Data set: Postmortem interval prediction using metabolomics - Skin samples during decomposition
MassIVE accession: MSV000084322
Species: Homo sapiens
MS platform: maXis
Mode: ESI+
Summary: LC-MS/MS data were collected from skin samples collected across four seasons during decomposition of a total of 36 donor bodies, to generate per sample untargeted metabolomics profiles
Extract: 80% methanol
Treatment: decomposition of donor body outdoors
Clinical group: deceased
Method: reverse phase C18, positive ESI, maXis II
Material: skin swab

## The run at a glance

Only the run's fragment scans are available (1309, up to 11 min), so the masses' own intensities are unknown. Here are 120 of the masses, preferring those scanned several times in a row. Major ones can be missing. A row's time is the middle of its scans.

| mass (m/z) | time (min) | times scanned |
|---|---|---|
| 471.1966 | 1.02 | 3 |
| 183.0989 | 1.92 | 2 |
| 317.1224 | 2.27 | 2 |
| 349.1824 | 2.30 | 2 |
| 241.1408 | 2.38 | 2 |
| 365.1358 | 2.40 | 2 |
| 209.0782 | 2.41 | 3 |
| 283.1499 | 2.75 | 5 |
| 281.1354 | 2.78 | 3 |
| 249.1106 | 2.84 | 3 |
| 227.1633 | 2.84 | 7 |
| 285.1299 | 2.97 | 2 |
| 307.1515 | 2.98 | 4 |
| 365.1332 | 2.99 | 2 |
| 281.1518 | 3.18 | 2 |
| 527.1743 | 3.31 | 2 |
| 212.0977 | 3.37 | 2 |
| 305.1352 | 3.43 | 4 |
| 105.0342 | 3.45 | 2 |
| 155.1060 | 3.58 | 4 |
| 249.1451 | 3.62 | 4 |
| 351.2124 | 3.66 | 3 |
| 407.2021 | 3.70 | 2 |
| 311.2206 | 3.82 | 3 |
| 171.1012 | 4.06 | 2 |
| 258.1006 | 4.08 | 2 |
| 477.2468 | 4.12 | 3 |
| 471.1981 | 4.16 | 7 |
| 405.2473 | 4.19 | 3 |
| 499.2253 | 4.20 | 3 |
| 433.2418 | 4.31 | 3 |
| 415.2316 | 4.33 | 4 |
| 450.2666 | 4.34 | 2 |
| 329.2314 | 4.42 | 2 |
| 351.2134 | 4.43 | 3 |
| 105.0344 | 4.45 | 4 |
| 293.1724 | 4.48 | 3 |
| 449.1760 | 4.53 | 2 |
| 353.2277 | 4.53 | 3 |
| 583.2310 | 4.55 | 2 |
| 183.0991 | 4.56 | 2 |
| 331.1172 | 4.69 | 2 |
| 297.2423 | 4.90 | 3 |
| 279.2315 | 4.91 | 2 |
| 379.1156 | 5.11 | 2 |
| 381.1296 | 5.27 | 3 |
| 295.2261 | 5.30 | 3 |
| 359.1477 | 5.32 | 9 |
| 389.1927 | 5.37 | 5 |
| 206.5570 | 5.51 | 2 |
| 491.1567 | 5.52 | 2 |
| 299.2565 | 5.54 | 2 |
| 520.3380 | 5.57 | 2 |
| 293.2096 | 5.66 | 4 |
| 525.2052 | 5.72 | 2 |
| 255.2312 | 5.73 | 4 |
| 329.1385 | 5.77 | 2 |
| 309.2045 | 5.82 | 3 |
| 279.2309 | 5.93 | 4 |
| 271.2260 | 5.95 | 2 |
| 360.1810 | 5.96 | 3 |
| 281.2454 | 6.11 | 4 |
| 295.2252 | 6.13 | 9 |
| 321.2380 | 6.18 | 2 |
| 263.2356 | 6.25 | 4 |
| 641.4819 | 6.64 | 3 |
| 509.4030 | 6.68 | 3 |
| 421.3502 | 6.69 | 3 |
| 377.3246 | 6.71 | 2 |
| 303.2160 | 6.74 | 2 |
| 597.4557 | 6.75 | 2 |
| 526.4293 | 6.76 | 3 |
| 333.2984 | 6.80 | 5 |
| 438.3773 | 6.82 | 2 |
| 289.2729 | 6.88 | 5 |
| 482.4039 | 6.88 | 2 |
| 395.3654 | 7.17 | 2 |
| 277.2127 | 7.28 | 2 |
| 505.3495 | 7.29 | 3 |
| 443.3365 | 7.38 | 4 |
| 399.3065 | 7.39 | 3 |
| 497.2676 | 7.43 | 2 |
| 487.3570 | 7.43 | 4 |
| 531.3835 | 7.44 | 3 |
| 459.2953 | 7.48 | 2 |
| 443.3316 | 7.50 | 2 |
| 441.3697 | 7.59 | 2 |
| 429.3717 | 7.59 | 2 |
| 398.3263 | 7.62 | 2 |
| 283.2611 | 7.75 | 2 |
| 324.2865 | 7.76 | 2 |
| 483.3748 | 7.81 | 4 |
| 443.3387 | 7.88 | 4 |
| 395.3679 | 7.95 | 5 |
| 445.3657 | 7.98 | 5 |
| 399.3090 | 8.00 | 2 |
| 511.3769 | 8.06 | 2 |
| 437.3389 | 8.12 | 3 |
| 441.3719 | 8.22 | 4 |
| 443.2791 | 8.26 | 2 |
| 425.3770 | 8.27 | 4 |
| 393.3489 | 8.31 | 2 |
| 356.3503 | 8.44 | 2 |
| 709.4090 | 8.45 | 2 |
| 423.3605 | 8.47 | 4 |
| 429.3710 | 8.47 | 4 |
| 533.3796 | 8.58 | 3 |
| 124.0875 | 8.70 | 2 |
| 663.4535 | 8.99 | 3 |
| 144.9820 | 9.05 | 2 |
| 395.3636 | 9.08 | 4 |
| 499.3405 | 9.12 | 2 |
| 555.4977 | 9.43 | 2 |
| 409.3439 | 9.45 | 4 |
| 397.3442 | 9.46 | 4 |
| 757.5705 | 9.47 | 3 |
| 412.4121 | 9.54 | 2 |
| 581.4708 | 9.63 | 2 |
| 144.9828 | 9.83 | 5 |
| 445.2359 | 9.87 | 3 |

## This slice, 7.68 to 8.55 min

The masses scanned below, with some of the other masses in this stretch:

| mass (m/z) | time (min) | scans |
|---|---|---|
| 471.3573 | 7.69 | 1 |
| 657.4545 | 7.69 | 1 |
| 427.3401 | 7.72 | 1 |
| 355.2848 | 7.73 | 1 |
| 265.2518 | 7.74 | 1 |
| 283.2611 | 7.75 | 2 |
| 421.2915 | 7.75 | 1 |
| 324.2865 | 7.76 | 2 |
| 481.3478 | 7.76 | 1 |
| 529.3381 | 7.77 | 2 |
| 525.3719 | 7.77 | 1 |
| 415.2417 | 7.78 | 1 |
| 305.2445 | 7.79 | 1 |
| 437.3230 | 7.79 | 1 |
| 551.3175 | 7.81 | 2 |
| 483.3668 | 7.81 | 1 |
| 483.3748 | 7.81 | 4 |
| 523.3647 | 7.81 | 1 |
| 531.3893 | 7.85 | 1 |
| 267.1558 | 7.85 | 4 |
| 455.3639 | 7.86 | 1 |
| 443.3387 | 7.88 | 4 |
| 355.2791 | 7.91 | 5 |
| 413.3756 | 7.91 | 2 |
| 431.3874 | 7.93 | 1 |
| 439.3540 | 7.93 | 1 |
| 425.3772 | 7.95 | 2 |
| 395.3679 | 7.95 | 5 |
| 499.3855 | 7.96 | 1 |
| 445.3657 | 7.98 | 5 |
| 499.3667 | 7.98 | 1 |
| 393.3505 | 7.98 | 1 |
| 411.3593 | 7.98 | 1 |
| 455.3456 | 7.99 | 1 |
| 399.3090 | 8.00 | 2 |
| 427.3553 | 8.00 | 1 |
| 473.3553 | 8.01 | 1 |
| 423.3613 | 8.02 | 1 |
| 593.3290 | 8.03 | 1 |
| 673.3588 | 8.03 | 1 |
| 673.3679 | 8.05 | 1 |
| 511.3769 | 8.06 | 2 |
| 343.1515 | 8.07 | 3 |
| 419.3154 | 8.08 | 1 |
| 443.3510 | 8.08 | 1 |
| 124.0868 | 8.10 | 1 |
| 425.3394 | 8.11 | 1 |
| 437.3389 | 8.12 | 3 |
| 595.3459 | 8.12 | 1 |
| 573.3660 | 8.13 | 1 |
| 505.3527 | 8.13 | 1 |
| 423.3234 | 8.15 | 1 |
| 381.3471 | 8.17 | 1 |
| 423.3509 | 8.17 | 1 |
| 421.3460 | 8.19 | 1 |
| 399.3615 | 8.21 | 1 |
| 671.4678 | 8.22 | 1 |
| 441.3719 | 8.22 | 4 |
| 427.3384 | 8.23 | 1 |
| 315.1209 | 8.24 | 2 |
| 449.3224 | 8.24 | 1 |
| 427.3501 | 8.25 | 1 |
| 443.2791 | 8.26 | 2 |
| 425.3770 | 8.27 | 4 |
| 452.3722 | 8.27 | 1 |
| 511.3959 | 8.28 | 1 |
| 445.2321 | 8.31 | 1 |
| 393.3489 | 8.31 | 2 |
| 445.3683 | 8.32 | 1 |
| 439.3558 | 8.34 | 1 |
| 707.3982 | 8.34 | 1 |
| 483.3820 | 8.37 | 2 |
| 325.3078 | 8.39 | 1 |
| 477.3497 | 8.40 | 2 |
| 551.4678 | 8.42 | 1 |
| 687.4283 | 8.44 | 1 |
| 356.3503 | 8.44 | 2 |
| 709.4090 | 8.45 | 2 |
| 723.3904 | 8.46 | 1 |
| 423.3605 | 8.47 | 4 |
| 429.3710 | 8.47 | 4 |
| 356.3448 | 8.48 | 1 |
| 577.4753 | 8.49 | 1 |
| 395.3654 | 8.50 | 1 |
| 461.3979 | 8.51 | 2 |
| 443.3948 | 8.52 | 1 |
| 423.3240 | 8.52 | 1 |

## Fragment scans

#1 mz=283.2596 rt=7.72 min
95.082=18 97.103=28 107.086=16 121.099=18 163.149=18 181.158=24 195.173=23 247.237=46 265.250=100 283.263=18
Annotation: Best ion formula, uncertain: C18H35O2+.
Fragment ions: m/z 283.263 C18H35O2+ (precursor); m/z 265.250 C18H33O+; m/z 195.173 C13H23O+; m/z 181.158 C12H21O+; m/z 107.086 C8H11+

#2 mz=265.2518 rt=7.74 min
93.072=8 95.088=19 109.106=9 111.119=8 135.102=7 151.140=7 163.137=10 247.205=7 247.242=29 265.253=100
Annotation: Best ion formula, uncertain: C18H33O+.

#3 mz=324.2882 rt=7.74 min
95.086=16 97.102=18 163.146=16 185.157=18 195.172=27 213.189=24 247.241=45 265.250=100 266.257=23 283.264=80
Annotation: The ion is C20H38NO2+.
Fragment ions: m/z 283.264 C18H35O2+; m/z 265.250 C18H33O+; m/z 247.241 C18H31+; m/z 163.146 C12H19+; m/z 97.102 C7H13+; m/z 95.086 C7H11+

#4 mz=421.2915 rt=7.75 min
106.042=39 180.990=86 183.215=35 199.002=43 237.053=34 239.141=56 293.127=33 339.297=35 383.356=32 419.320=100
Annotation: The ion is C23H42NaO5+. Another ion of the same compound would help confirm this. Some main peaks are unassigned, so the spectrum may be mixed.

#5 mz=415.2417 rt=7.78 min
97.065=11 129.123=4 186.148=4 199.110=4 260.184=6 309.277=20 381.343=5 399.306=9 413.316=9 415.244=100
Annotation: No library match. No confident formula.

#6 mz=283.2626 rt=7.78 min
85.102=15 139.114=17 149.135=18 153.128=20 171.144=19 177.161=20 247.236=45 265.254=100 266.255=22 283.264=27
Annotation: The ion is C18H35O2+. A better scan would help confirm this. Some main peaks are unassigned, so the spectrum may be mixed.

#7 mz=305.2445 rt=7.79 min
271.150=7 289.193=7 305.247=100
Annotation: The ion is C18H34NaO2+. Another ion of the same compound would help confirm this.

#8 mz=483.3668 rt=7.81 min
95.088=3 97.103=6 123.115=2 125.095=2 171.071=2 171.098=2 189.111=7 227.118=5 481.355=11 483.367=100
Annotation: Best ion formula, uncertain: C28H51O6+. Another ion of the same compound would help confirm this.

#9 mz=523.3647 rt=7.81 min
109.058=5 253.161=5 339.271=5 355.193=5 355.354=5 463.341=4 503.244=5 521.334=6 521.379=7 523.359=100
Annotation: Best ion formula, uncertain: C28H52NaO7+. Another ion of the same compound would help confirm this.

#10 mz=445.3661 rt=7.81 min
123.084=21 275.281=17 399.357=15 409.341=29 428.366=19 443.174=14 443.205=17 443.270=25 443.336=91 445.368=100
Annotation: Best ion formula, uncertain: C29H49O3+. A better scan would help confirm this.

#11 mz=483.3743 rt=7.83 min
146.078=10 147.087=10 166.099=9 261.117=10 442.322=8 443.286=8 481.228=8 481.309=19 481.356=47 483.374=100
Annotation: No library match. No confident formula.

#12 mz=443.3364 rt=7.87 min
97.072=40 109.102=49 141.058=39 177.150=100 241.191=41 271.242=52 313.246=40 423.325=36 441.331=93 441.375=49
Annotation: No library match. No confident formula. Fragments with one fitting formula: 109.102 C8H13+.

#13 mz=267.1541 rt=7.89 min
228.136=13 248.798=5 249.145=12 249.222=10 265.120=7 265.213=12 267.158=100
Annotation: The ion is C13H24NaO4+. A better scan would help confirm this.

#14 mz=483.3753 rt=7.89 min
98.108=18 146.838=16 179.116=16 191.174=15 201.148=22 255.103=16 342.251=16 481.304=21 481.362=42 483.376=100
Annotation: Best ion formula, uncertain: C30H52NaO3+. Another ion of the same compound would help confirm this.

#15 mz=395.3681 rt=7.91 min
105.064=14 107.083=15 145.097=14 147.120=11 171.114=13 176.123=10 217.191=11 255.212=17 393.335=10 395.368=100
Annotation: Best ion formula, uncertain: C29H47+. A better scan would help confirm this.

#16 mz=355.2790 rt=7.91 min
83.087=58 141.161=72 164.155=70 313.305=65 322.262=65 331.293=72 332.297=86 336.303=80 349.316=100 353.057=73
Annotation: Best ion formula, uncertain: C21H39O4+. A better scan would help confirm this.

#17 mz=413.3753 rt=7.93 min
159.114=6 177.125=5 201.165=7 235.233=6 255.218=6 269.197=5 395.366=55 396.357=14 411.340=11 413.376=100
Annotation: The ion is C29H49O+. A better scan would help confirm this.
Chance of each structure for C29H48O [M+H]+: 4,4-dimethyl-8,14-cholestadien-3beta-ol, CC(C)CCCC(C)C1CC=C2C3=C(CCC21C)C1(C)CCC(O)C(C)(C)C1CC3 0.16; 4,4-dimethyl-5alpha-cholesta-8,24-dien-3beta-ol, CC(C)=CCCC(C)C1CCC2C3=C(CCC21C)C1(C)CCC(O)C(C)(C)C1CC3 0.05; CC(C)CCCC(C)C1CCC2C3=CC=C4CCC(O)CCC4(C)C(CCC21C)C3 0.05; none of these 0.74
Fragment ions: m/z 413.376 C29H49O+ (precursor); m/z 395.366 C29H47+; m/z 201.165 C15H21+

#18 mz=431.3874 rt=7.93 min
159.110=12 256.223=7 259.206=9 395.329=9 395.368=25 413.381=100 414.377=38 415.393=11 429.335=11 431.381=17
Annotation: Best ion formula, uncertain: C29H51O2+.
Fragment ions: m/z 413.381 C29H49O+; m/z 395.368 C29H47+; m/z 259.206 C18H27O+

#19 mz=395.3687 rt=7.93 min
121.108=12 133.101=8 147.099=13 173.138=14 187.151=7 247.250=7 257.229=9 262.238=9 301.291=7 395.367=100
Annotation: Best ion formula, uncertain: C29H47+. A better scan would help confirm this.

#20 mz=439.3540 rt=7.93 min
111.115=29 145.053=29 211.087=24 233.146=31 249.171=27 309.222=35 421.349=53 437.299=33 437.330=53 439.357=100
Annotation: Best ion formula, uncertain: C30H47O2+. A better scan would help confirm this. Some main peaks are unassigned, so the spectrum may be mixed.

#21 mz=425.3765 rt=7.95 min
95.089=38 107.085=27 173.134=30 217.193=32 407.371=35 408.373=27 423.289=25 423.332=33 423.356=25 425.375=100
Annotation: Best ion formula, uncertain: C30H49O+.

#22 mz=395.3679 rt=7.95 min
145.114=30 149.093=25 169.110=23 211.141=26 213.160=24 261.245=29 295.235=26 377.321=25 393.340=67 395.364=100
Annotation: Best ion formula, uncertain: C29H47+. A better scan would help confirm this. Some main peaks are unassigned, so the spectrum may be mixed.

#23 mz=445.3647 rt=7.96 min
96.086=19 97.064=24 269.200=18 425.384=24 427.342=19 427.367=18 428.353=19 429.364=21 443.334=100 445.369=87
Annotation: Best ion formula, uncertain: C29H49O3+. A better scan would help confirm this. Some main peaks are unassigned, so the spectrum may be mixed.

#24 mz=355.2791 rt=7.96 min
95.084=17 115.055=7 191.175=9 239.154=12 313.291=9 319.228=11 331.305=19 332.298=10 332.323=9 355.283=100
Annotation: Best ion formula, uncertain: C21H39O4+. A better scan would help confirm this.

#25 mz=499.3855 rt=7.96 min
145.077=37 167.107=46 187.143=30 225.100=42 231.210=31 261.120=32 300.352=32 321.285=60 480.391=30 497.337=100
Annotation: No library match. No confident formula.

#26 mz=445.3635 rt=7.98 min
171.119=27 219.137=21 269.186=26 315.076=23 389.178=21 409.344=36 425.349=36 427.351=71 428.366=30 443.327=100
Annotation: Best ion formula, uncertain: C29H49O3+. A better scan would help confirm this.

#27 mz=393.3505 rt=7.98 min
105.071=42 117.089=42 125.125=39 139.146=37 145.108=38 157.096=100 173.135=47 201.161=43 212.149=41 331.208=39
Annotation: Best ion formula, uncertain: C29H45+. A better scan would help confirm this. Some main peaks are unassigned, so the spectrum may be mixed.

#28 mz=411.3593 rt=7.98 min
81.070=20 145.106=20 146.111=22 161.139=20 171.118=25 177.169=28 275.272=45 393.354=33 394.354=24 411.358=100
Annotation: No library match. No confident formula. Fragments with one fitting formula: 161.139 C6H17N4O+.

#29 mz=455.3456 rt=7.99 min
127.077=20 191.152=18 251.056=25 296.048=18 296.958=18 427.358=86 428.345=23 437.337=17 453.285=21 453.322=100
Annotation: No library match. No confident formula. Losses from the precursor: H2O to 437.337.

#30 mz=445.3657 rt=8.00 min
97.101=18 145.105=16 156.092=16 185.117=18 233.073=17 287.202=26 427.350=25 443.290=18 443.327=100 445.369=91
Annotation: Best ion formula, uncertain: C29H49O3+. A better scan would help confirm this. Some main peaks are unassigned, so the spectrum may be mixed.

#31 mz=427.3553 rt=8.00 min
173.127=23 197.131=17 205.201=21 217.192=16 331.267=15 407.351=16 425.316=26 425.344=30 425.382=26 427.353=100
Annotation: Best ion formula, uncertain: C29H47O2+. A better scan would help confirm this. Some main peaks are unassigned, so the spectrum may be mixed.

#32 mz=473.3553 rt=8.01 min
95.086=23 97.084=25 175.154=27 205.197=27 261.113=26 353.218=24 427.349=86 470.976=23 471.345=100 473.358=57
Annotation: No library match. No confident formula. Losses from the precursor: CH2O2 to 427.349. Fragments with one fitting formula: 95.086 C7H11+.

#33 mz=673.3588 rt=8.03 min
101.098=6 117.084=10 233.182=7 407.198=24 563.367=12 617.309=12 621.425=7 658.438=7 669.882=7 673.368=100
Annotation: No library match. No confident formula. Fragments with one fitting formula: 101.098 C6H13O+.

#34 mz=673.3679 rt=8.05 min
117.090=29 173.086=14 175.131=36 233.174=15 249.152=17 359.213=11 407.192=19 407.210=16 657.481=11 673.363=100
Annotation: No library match. No confident formula.

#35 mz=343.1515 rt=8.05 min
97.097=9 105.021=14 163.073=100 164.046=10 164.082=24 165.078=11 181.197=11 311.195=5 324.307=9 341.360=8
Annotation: Best ion formula, uncertain: C20H23O5+. Some main peaks are unassigned, so the spectrum may be mixed.

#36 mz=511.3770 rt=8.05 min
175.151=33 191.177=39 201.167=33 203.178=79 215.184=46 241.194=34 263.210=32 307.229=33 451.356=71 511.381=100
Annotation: The ion is C33H51O4+. A better scan would help confirm this. Some main peaks are unassigned, so the spectrum may be mixed.

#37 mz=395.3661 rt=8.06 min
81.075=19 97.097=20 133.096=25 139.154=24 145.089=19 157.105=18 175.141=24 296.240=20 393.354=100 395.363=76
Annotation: Best ion formula, uncertain: C29H47+. A better scan would help confirm this. Some main peaks are unassigned, so the spectrum may be mixed.

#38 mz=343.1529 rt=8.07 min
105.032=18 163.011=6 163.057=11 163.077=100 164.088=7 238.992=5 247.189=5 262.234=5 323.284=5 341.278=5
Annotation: [M+H]+ of C20H22O5, probably Di(propylene glycol) dibenzoate, CC(COCC(C)OC(=O)c1ccccc1)OC(=O)c1ccccc1. Some main peaks are unassigned, so the spectrum may be mixed.

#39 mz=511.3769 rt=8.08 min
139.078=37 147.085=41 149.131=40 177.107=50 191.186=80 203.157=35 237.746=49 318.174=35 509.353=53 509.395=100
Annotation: Best ion formula, uncertain: C33H51O4+. A better scan would help confirm this. Some main peaks are unassigned, so the spectrum may be mixed.

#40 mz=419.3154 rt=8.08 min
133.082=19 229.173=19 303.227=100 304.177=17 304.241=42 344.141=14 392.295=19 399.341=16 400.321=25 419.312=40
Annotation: Best ion formula, uncertain: C24H44NaO4+. Another ion of the same compound would help confirm this. Some main peaks are unassigned, so the spectrum may be mixed.

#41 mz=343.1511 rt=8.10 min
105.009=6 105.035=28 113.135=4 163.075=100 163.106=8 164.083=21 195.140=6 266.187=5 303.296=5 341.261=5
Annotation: [M+H]+ of C20H22O5; best candidate, uncertain: Di(propylene glycol) dibenzoate, CC(COCC(C)OC(=O)c1ccccc1)OC(=O)c1ccccc1. A better scan would help confirm this.
Chance of each structure for C20H22O5 [M+H]+: Di(propylene glycol) dibenzoate, CC(COCC(C)OC(=O)c1ccccc1)OC(=O)c1ccccc1 0.52; 3-(3-benzoyloxypropoxy)propyl benzoate, O=C(OCCCOCCCOC(=O)c1ccccc1)c1ccccc1 0.09; 2-(2-benzoyloxypropoxy)propyl benzoate, CC(COC(=O)c1ccccc1)OCC(C)OC(=O)c1ccccc1 0.09; 3-(2-benzoyloxypropoxy)propyl benzoate, CC(COCCCOC(=O)c1ccccc1)OC(=O)c1ccccc1 0.03; none of these 0.27
Fragment ions: m/z 163.075 C10H11O2+; m/z 105.035 C7H5O+

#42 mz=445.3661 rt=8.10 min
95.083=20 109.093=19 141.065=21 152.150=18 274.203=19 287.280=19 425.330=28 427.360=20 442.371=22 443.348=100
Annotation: Best ion formula, uncertain: C29H49O3+. Some main peaks are unassigned, so the spectrum may be mixed.

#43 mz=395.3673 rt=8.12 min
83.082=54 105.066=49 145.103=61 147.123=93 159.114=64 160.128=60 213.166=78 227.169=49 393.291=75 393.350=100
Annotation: Best ion formula, uncertain: C29H47+. The call may need more than this one scan.

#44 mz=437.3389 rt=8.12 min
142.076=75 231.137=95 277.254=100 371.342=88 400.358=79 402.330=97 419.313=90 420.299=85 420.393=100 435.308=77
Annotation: Best ion formula, uncertain: C30H45O2+. Another ion of the same compound would help confirm this.

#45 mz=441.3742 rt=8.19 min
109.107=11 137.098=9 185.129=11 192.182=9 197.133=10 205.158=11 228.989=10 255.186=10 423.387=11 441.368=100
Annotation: Best ion formula, uncertain: C30H49O2+. A better scan would help confirm this.

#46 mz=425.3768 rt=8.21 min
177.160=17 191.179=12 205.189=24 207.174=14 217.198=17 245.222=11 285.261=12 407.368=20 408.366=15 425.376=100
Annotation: The ion is C30H49O+.

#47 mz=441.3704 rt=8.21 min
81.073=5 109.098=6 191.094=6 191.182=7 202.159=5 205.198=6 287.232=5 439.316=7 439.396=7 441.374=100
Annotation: Best ion formula, uncertain: C30H49O2+. A better scan would help confirm this.

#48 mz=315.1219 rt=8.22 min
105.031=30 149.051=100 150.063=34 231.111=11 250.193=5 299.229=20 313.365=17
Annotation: Best ion formula, uncertain: C18H19O5+. A better scan would help confirm this. Some main peaks are unassigned, so the spectrum may be mixed.

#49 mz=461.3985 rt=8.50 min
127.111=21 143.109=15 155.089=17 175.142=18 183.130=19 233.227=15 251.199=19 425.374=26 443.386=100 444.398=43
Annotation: The ion is C30H53O3+.
Fragment ions: m/z 443.386 C30H51O2+; m/z 425.374 C30H49O+; m/z 251.199 C16H27O2+; m/z 233.227 C17H29+; m/z 127.111 C8H15O+

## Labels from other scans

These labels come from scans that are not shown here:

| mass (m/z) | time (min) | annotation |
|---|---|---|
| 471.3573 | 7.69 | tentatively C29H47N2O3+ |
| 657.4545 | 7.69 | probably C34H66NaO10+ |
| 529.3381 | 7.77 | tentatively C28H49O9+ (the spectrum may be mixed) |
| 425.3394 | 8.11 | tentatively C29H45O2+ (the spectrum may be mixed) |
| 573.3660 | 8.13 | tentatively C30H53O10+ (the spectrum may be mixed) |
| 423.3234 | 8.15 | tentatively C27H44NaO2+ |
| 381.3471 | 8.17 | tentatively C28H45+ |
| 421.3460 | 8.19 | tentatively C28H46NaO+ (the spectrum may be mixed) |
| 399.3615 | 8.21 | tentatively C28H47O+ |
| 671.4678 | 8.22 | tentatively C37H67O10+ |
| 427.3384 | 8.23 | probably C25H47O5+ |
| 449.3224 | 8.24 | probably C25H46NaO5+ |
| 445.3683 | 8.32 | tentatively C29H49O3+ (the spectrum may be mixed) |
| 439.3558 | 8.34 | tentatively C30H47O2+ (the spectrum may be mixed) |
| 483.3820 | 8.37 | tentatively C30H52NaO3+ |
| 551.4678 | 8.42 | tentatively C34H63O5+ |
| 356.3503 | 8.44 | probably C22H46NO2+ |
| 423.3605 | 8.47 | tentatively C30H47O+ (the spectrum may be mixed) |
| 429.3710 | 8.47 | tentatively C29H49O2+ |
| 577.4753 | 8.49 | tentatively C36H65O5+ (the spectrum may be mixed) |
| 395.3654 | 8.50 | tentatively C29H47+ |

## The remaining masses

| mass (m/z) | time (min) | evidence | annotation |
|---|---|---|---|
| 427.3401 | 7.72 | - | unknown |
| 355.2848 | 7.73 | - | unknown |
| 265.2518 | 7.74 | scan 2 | tentatively C18H33O+ |
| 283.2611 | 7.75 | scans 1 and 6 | tentatively C18H35O2+ |
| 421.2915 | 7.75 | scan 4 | probably C23H42NaO5+ (the spectrum may be mixed) |
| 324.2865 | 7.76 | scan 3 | C20H38NO2+ |
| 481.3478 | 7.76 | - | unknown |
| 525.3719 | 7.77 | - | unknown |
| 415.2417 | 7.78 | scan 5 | unknown |
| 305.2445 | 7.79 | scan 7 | probably C18H34NaO2+ |
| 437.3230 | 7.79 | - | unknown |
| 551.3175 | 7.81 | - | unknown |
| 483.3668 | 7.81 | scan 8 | tentatively C28H51O6+ |
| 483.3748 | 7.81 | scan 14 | tentatively C30H52NaO3+ |
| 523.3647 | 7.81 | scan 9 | tentatively C28H52NaO7+ |
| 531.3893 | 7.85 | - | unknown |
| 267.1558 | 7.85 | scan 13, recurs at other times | probably C13H24NaO4+ (perhaps background, or a peak's tail) |
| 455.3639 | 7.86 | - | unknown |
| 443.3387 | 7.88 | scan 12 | unknown |
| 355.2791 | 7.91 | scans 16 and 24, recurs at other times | tentatively C21H39O4+ (perhaps background, or a peak's tail) |
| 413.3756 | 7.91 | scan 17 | probably C29H49O+ |
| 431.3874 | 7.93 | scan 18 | tentatively C29H51O2+ |
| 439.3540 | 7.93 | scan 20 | tentatively C30H47O2+ (the spectrum may be mixed) |
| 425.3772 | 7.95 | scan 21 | tentatively C30H49O+ |
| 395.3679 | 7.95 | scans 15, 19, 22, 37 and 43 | tentatively C29H47+ |
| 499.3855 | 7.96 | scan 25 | unknown |
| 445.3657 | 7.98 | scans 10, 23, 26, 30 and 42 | tentatively C29H49O3+ |
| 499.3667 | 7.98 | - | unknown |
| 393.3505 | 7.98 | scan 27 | tentatively C29H45+ (the spectrum may be mixed) |
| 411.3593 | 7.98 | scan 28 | unknown |
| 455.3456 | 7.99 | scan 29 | unknown |
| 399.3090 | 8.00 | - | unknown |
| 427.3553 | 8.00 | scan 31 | tentatively C29H47O2+ (the spectrum may be mixed) |
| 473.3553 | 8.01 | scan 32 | unknown |
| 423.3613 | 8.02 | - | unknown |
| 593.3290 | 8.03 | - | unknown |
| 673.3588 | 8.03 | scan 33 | unknown |
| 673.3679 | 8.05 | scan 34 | unknown |
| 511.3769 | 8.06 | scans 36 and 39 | probably C33H51O4+ (the spectrum may be mixed) |
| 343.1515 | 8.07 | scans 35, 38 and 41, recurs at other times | likely Di(propylene glycol) dibenzoate, C20H22O5 [M+H]+ (the spectrum may be mixed), usually a lab contaminant (perhaps background, or a peak's tail) |
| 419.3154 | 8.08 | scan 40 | tentatively C24H44NaO4+ (the spectrum may be mixed) |
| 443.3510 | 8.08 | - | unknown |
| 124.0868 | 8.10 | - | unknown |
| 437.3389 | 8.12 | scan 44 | tentatively C30H45O2+ |
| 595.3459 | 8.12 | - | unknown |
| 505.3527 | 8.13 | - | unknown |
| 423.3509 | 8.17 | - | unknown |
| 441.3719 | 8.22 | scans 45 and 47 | tentatively C30H49O2+ |
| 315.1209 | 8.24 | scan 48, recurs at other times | tentatively C18H19O5+ (the spectrum may be mixed) (perhaps background, or a peak's tail) |
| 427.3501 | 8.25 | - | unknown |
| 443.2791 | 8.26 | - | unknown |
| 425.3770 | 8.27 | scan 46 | probably C30H49O+ |
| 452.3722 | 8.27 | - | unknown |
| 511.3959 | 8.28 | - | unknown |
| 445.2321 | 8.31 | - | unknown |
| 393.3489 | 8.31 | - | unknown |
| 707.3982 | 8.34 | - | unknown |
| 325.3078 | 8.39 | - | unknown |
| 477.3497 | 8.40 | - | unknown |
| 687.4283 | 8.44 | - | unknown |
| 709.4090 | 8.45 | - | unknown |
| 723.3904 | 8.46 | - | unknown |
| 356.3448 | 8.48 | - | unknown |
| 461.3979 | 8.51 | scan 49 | C30H53O3+ |
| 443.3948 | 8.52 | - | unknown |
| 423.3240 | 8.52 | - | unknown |